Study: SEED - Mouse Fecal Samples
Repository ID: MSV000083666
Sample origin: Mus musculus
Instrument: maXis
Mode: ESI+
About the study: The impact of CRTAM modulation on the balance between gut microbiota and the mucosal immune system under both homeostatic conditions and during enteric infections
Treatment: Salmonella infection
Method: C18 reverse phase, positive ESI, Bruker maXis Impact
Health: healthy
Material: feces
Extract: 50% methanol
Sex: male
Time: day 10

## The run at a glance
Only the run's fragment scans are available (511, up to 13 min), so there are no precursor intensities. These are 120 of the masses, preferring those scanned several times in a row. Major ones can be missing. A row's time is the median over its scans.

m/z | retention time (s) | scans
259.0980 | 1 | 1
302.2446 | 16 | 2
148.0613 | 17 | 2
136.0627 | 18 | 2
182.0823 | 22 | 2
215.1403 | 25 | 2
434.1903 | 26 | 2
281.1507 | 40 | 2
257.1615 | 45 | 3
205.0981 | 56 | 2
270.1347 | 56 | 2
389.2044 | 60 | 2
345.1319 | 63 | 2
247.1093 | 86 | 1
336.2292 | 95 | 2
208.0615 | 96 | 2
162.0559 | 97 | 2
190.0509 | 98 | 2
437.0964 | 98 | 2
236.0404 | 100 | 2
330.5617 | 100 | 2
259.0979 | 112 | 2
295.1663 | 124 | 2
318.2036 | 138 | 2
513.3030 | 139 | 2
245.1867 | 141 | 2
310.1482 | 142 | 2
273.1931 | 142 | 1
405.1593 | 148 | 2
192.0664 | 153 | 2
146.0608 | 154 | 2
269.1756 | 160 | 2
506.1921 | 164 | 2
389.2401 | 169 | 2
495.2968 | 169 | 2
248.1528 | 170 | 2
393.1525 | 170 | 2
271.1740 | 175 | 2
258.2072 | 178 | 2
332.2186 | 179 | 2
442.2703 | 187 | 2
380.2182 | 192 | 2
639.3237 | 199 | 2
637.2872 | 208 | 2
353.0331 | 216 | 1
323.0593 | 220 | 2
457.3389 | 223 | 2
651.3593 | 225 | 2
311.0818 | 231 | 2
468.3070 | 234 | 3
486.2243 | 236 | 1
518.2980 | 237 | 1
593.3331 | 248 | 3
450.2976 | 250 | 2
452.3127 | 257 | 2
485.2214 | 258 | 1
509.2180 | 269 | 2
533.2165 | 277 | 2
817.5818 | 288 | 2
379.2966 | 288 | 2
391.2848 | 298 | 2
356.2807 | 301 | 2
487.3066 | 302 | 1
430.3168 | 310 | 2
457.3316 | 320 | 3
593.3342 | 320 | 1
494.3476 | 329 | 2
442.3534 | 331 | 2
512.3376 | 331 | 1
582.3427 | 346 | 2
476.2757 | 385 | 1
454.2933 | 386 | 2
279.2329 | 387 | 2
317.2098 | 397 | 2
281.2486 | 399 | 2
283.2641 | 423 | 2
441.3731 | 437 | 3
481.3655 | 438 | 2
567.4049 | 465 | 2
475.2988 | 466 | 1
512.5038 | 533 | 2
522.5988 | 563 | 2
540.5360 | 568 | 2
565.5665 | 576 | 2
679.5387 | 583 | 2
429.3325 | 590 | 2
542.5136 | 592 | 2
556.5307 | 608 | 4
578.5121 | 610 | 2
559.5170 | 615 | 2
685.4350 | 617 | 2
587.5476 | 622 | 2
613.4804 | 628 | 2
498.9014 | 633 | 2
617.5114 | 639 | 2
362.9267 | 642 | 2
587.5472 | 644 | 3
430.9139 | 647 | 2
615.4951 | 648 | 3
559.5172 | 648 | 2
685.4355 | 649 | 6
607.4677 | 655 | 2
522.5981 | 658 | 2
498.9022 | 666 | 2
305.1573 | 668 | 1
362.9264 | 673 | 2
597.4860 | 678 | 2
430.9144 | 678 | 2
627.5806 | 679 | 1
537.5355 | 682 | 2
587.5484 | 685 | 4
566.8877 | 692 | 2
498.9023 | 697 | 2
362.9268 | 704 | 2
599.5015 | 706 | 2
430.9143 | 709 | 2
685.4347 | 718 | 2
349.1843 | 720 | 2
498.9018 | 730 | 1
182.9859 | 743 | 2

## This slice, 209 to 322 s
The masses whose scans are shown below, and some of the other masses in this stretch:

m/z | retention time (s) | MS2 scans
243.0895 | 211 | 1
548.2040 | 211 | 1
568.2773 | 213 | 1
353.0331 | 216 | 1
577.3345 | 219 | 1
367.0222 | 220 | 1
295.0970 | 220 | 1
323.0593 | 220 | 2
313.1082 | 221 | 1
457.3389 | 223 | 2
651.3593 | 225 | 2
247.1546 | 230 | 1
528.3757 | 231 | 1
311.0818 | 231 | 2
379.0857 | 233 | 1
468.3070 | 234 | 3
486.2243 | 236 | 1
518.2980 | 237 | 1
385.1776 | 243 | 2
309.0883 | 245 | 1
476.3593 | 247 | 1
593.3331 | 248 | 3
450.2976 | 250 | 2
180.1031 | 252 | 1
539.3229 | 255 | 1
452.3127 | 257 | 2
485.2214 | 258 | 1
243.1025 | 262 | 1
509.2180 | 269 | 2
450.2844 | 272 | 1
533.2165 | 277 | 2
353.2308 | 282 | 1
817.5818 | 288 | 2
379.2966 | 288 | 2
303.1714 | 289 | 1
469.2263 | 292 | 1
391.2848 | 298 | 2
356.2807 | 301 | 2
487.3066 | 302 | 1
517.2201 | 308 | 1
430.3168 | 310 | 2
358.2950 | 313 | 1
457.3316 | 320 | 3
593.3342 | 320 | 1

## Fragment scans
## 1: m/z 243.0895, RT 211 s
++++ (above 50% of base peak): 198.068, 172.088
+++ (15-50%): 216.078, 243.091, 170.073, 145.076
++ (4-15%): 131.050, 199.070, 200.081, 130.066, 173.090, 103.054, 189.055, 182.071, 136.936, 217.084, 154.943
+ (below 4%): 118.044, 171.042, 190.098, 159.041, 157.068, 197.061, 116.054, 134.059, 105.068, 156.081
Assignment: lumichrome, C12H10N4O2, [M+H]+, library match (level 2). SMILES Cc1cc2nc3[nH]c(=O)[nH]c(=O)c3nc2cc1C Stereochemistry is not determined. Compound class: Pteridines and derivatives.
Peak assignments:
103.054 C8H7+
130.066 C9H8N+
145.076 C9H9N2+
170.073 C10H8N3+
172.088 C10H10N3+
198.068 C11H8N3O+
216.078 C11H10N3O2+
243.091 C12H11N4O2+ precursor

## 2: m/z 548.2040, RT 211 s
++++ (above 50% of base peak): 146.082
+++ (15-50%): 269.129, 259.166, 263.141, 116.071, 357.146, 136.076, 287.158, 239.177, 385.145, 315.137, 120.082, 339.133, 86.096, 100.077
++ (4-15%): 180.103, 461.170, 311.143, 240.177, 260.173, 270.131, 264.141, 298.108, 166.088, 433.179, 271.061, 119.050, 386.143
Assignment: C29H30N3O8+; most likely C29H29N3O8 as [M+H]+. No structure assigned. Class: Carboxylic acids and derivatives.
Peak assignments:
86.096 C5H12N+
100.077 C5H10NO+
116.071 C5H10NO2+
119.050 C8H7O+
120.082 C8H10N+
136.076 C8H10NO+
146.082 C6H12NO3+
166.088 C9H12NO2+
180.103 C10H14NO2+
263.141 C14H19N2O3+
264.141 C18H18NO+
269.129 C16H17N2O2+
298.108 C17H16NO4+
315.137 C17H19N2O4+
339.133 C16H21NO7+•
357.146 C19H21N2O5+
385.145 C25H21O4+
386.143 C24H20NO4+
433.179 C25H25N2O5+
Candidates for C29H29N3O8 [M+H]+, with the chance of each:
CC(=O)NC1Cc2cccc(c2)Oc2cc(ccc2O)CC(C(=O)O)NC(=O)C(Cc2ccc(O)cc2)NC1=O 36%
CC(=O)NC1Cc2ccc(cc2)Oc2cc(ccc2O)CC(C(=O)O)N=C(O)C(Cc2ccc(O)cc2)N=C1O 20%
something else 44%

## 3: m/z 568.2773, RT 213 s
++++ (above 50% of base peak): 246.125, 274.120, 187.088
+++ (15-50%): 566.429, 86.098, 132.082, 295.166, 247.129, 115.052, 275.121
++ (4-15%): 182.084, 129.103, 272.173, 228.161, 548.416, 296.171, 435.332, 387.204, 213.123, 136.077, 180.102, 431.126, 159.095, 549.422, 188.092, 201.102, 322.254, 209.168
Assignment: C29H38N5O7+; most likely C29H37N5O7 as [M+H]+. No structure assigned. Class: Polypeptides.
Peak assignments:
86.098 C5H12N+
129.103 C6H13N2O+
132.082 C9H10N+
136.077 C8H10NO+
182.084 C12H10N2+•
187.088 C11H11N2O+
209.168 C12H21N2O+
228.161 C12H22NO3+
246.125 C13H16N3O2+
272.173 C11H22N5O3+
274.120 C14H16N3O3+
295.166 C15H23N2O4+
322.254 C23H32N+
387.204 C20H27N4O4+
Candidates for C29H37N5O7 [M+H]+, with the chance of each:
CC(C)CC(NC(=O)C(Cc1c[nH]c2ccccc12)NC(=O)C(N)CO)C(=O)NC(Cc1ccc(O)cc1)C(=O)O (in silico) 13%
CCC(C)C(NC(=O)C(Cc1c[nH]c2ccccc12)NC(=O)C(N)CO)C(=O)NC(Cc1ccc(O)cc1)C(=O)O (in silico) 6%
something else 81%

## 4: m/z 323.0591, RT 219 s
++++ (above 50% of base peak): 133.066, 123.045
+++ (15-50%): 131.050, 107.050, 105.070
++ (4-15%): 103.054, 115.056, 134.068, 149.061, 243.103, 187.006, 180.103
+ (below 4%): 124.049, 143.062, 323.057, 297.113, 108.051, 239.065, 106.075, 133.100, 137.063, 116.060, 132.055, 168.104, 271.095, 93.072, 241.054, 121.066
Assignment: C15H15O6S+; most likely C15H14O6S as [M+H]+. No structure assigned.
Peak assignments:
105.070 C8H9+
107.050 C7H7O+
115.056 C9H7+
123.045 C7H7O2+
131.050 C9H7O+
133.066 C9H9O+
149.061 C9H9O2+
187.006 C7H7O4S+
243.103 C15H15O3+
323.057 C15H15O6S+ precursor
Candidates for C15H14O6S [M+H]+, with the chance of each:
O=S(=O)(O)Oc1ccc(C2COc3cc(O)ccc3C2)cc1 31%
something else 69%

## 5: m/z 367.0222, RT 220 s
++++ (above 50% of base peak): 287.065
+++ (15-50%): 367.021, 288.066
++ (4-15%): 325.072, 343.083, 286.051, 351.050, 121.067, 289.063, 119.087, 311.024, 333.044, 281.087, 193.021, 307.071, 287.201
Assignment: Elutes with scan 4, and together they fit one molecule, C15H14O6S, as [M+H]+ there and [M+2Na-H]+ here. From this scan alone: Mass differences fit SO3 to 287.065. Low-mass fragments fit 119.087 C9H11+.

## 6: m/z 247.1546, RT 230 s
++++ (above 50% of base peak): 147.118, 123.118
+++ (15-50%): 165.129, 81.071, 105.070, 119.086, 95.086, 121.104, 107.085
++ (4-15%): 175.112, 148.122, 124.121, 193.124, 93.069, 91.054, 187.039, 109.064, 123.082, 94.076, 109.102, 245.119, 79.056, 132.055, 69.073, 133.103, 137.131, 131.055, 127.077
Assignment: C12H23O5+; most likely C12H22O5 as [M+H]+. No structure assigned.
Peak assignments:
79.056 C6H7+
81.071 C6H9+
91.054 C7H7+
93.069 C7H9+
95.086 C7H11+
105.070 C8H9+
107.085 C8H11+
109.102 C8H13+
119.086 C9H11+
123.082 C8H11O+
123.118 C9H15+
127.077 C7H11O2+
133.103 C10H13+
147.118 C11H15+
165.129 C11H17O+
175.112 C12H15O+
193.124 C12H17O2+

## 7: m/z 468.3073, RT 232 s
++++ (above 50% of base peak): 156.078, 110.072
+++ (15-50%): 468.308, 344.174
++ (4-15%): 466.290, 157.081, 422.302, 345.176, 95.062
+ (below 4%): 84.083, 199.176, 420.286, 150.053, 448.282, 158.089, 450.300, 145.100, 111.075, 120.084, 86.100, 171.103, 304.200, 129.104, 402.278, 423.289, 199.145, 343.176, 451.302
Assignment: Tentative composition C24H42N3O6+.
Peak assignments:
110.072 C5H8N3+
156.078 C6H10N3O2+
422.302 C23H40N3O4+
468.308 C24H42N3O6+ precursor

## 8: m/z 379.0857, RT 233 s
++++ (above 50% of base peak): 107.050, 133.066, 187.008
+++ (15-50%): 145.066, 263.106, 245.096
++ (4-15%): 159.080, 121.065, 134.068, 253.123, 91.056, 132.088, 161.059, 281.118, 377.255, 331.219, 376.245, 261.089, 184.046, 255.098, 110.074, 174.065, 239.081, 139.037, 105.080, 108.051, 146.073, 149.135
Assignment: [M+H]+ of C18H18O7S; a weak lead is Enterolactone 3''-sulfate, O=C1OCC(Cc2cccc(OS(=O)(=O)O)c2)C1Cc1cccc(O)c1 or something close to it.
Peak assignments:
91.056 C7H7+
107.050 C7H7O+
121.065 C8H9O+
133.066 C9H9O+
145.066 C10H9O+
187.008 C7H7O4S+
253.123 C17H17O2+
281.118 C18H17O3+

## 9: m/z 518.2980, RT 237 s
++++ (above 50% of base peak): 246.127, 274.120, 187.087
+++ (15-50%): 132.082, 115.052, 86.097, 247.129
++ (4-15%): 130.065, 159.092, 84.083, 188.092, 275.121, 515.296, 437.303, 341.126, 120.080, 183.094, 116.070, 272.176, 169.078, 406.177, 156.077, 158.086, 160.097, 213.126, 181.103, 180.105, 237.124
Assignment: C26H40N5O6+; most likely C26H39N5O6 as [M+H]+. No structure assigned. Class: Polypeptides.
Peak assignments:
86.097 C5H12N+
115.052 C4H7N2O2+
116.070 C5H10NO2+
130.065 C9H8N+
132.082 C9H10N+
159.092 C10H11N2+
169.078 C11H9N2+
181.103 C14H13+
183.094 C12H11N2+
187.087 C11H11N2O+
213.126 C10H17N2O3+
272.176 C16H22N3O+
274.120 C14H16N3O3+
406.177 C18H24N5O6+

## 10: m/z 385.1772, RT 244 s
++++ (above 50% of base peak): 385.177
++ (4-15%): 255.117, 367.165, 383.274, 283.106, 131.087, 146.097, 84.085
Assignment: Tentative composition C21H25N2O5+. A better scan would help confirm this.

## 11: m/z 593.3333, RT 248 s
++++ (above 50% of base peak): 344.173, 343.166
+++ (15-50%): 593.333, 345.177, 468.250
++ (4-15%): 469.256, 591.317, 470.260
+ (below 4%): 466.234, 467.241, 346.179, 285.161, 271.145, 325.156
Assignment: C33H45N4O6+; most likely C33H44N4O6 as [M+H]+. No structure assigned.
Peak assignments:
343.166 C19H23N2O4+
468.250 C26H34N3O5+
593.333 C33H45N4O6+ precursor
Candidates for C33H44N4O6 [M+H]+, with the chance of each:
CCC1=C(C)C(=O)NC1CC1=NC(=Cc2[nH]c(CC3NC(=O)C(CC)C3C)c(C)c2CCC(=O)O)C(CCC(=O)O)=C1C (in silico) 12%
CCC=C(C)C(Cc1[nH]c(C=C2N=C(CC3NC(=O)C(C)=C3CC)C(C)=C2CCC(=O)O)c(CCC(=O)O)c1C)NC=O 4%
something else 84%

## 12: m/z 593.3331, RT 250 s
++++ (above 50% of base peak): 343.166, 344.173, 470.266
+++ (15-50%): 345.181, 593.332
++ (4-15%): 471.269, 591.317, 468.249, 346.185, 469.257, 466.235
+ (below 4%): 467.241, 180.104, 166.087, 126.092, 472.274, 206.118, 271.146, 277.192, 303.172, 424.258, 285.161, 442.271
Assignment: C33H45N4O6+; most likely C33H44N4O6 as [M+H]+. No structure assigned.
Peak assignments:
343.166 C19H23N2O4+
344.173 C14H24N4O6+•
466.235 C26H32N3O5+
470.266 C26H36N3O5+
593.332 C33H45N4O6+ precursor
Candidates for C33H44N4O6 [M+H]+, with the chance of each:
CCC1=C(C)C(=O)NC1CC1=NC(=Cc2[nH]c(CC3NC(=O)C(CC)C3C)c(C)c2CCC(=O)O)C(CCC(=O)O)=C1C (in silico) 12%
CCC=C(C)C(Cc1[nH]c(C=C2N=C(CC3NC(=O)C(C)=C3CC)C(C)=C2CCC(=O)O)c(CCC(=O)O)c1C)NC=O 4%
something else 84%

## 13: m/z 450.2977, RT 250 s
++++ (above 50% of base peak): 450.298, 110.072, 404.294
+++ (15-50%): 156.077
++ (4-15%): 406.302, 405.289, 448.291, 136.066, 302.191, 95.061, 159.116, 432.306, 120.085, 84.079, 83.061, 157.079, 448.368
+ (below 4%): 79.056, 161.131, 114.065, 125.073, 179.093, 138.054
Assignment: C24H40N3O5+; most likely C24H39N3O5 as [M+H]+. No structure assigned. Class: Carboxylic acids and derivatives. A better scan would help confirm this.
Peak assignments:
79.056 C6H7+
83.061 C4H7N2+
95.061 C5H7N2+
110.072 C5H8N3+
125.073 C6H9N2O+
156.077 C6H10N3O2+
179.093 C7H15O5+
302.191 C22H24N+
404.294 C23H38N3O3+

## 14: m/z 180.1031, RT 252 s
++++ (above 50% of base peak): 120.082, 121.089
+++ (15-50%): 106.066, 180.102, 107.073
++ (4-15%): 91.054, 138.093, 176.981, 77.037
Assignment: Ion formula C10H14NO2+; adduct and structure open. Class: Pyridines and derivatives. May be an in-source fragment.
Peak assignments:
91.054 C7H7+
106.066 C7H8N+
107.073 C7H9N+•
120.082 C8H10N+
121.089 C8H11N+•
138.093 C8H12NO+
180.102 C10H14NO2+ precursor

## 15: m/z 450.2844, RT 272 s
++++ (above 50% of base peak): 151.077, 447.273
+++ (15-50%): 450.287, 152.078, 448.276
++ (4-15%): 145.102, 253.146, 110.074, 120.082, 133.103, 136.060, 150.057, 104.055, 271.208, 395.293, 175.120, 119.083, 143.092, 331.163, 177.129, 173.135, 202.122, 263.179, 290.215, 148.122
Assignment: Low-mass fragments fit 145.102 C11H13+, 133.103 C10H13+, 120.082 C8H10N+.

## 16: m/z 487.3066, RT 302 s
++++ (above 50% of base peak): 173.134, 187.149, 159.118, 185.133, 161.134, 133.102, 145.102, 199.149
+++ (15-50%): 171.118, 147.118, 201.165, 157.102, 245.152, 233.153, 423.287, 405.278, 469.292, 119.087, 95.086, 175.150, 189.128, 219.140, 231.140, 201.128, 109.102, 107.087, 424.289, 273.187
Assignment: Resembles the [M+H]+ spectrum of ilexgeninA (CC1CCC2(C(=O)O)CCC3(C)C(=CCC4C5(C)CCC(O)C(C)(C(=O)O)C5CCC43C)C2C1(C)O, m/z 503.3367); the precursor differs by -CH4. Ion C29H43O6+, neutral C29H42O6. The scaffold is a hypothesis.
Peak assignments:
95.086 C7H11+
107.087 C8H11+
109.102 C8H13+
119.087 C9H11+
133.102 C10H13+
145.102 C11H13+
147.118 C11H15+
157.102 C12H13+
159.118 C12H15+
161.134 C12H17+
171.118 C13H15+
173.134 C13H17+
175.150 C13H19+
185.133 C14H17+
187.149 C14H19+
199.149 C15H19+
201.165 C15H21+
219.140 C14H19O2+
231.140 C15H19O2+

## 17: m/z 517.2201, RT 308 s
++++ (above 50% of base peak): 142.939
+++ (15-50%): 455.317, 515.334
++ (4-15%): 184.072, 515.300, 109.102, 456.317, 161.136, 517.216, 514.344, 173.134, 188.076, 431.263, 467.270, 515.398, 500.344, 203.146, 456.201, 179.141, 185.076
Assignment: Low-mass fragments fit 173.134 C13H17+, 109.102 C8H13+.

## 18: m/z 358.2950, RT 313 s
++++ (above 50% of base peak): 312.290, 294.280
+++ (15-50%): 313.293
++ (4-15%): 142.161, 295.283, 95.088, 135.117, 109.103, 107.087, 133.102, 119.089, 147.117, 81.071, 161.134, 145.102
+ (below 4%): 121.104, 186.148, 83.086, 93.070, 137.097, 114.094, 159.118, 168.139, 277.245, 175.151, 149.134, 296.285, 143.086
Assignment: Ion formula C20H40NO4+; adduct and structure open.
Peak assignments:
81.071 C6H9+
107.087 C8H11+
133.102 C10H13+
135.117 C10H15+
142.161 C9H20N+
145.102 C11H13+
161.134 C12H17+
294.280 C19H36NO+
312.290 C19H38NO2+

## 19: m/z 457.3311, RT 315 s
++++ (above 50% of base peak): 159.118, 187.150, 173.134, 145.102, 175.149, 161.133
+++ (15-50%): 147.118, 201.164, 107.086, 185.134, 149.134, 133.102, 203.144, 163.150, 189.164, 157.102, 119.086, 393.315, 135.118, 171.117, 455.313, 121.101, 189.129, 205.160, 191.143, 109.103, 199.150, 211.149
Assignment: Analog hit: arjunic acid | CC1(C)CCC2(C(=O)O)CCC3(C)C(=CCC4C5(C)CC(O)C(O)C(C)(C)C5CCC43C)C2C1O | [M+H-H2O]+ | delta -14.0157 | -CH2. Ion formula C29H45O4+. The link is tentative.
Peak assignments:
107.086 C8H11+
109.103 C8H13+
119.086 C9H11+
121.101 C9H13+
133.102 C10H13+
135.118 C10H15+
145.102 C11H13+
147.118 C11H15+
149.134 C11H17+
157.102 C12H13+
159.118 C12H15+
161.133 C12H17+
163.150 C12H19+
173.134 C13H17+
175.149 C13H19+
185.134 C14H17+
187.150 C14H19+
189.164 C14H21+
191.143 C13H19O+
199.150 C15H19+
201.164 C15H21+
205.160 C14H21O+

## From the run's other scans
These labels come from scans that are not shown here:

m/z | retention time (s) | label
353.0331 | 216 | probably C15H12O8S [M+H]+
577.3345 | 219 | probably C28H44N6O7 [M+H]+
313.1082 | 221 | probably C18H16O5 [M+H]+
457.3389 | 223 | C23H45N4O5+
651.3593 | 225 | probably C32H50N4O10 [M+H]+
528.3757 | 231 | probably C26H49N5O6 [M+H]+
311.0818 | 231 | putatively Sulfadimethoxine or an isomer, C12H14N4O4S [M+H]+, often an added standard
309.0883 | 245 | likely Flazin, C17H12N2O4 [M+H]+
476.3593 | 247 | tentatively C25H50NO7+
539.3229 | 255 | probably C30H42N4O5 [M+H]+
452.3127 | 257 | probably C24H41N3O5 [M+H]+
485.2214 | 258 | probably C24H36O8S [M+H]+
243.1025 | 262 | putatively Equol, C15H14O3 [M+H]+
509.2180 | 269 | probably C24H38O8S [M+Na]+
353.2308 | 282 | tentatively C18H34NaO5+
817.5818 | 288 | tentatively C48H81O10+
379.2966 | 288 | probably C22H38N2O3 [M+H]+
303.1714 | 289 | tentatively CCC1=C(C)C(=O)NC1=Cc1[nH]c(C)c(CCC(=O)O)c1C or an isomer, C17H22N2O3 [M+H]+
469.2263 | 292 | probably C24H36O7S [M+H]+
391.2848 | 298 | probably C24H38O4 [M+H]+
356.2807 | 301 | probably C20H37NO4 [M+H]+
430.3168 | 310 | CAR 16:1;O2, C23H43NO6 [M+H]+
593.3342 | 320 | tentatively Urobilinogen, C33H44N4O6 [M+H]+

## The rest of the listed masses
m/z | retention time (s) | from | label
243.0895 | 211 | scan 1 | putatively lumichrome, C12H10N4O2 [M+H]+
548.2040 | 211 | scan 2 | probably C29H29N3O8 [M+H]+
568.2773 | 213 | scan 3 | probably C29H37N5O7 [M+H]+
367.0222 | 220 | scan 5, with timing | probably [M+2Na-H]+ of the molecule that gives 323.0593 (C15H14O6S)
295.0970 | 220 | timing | probably [M+H-H2O]+ of the molecule that gives 313.1082 (C18H16O5)
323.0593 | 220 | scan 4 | probably C15H14O6S [M+H]+
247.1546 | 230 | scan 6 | probably C12H22O5 [M+H]+
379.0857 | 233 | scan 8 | tentatively Enterolactone 3''-sulfate or an isomer, C18H18O7S [M+H]+
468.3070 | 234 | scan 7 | tentatively C24H42N3O6+
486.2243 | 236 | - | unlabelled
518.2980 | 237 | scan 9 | probably C26H39N5O6 [M+H]+
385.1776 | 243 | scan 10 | tentatively C21H25N2O5+
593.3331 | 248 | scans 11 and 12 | probably C33H44N4O6 [M+H]+
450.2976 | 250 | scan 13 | probably C24H39N3O5 [M+H]+
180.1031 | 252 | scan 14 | C10H14NO2+
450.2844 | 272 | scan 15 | unlabelled
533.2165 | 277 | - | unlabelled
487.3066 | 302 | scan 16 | probably C29H42O6 [M+H]+
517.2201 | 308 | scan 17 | unlabelled
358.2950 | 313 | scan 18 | C20H40NO4+
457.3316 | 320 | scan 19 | C29H45O4+

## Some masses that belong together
- At 220 s, 2 masses probably come from one molecule, C15H14O6S: 323.0593 [M+H]+ and 367.0222 [M+2Na-H]+.
- At 221 s, 2 masses probably come from one molecule, C18H16O5: 313.1082 [M+H]+ and 295.0970 [M+H-H2O]+.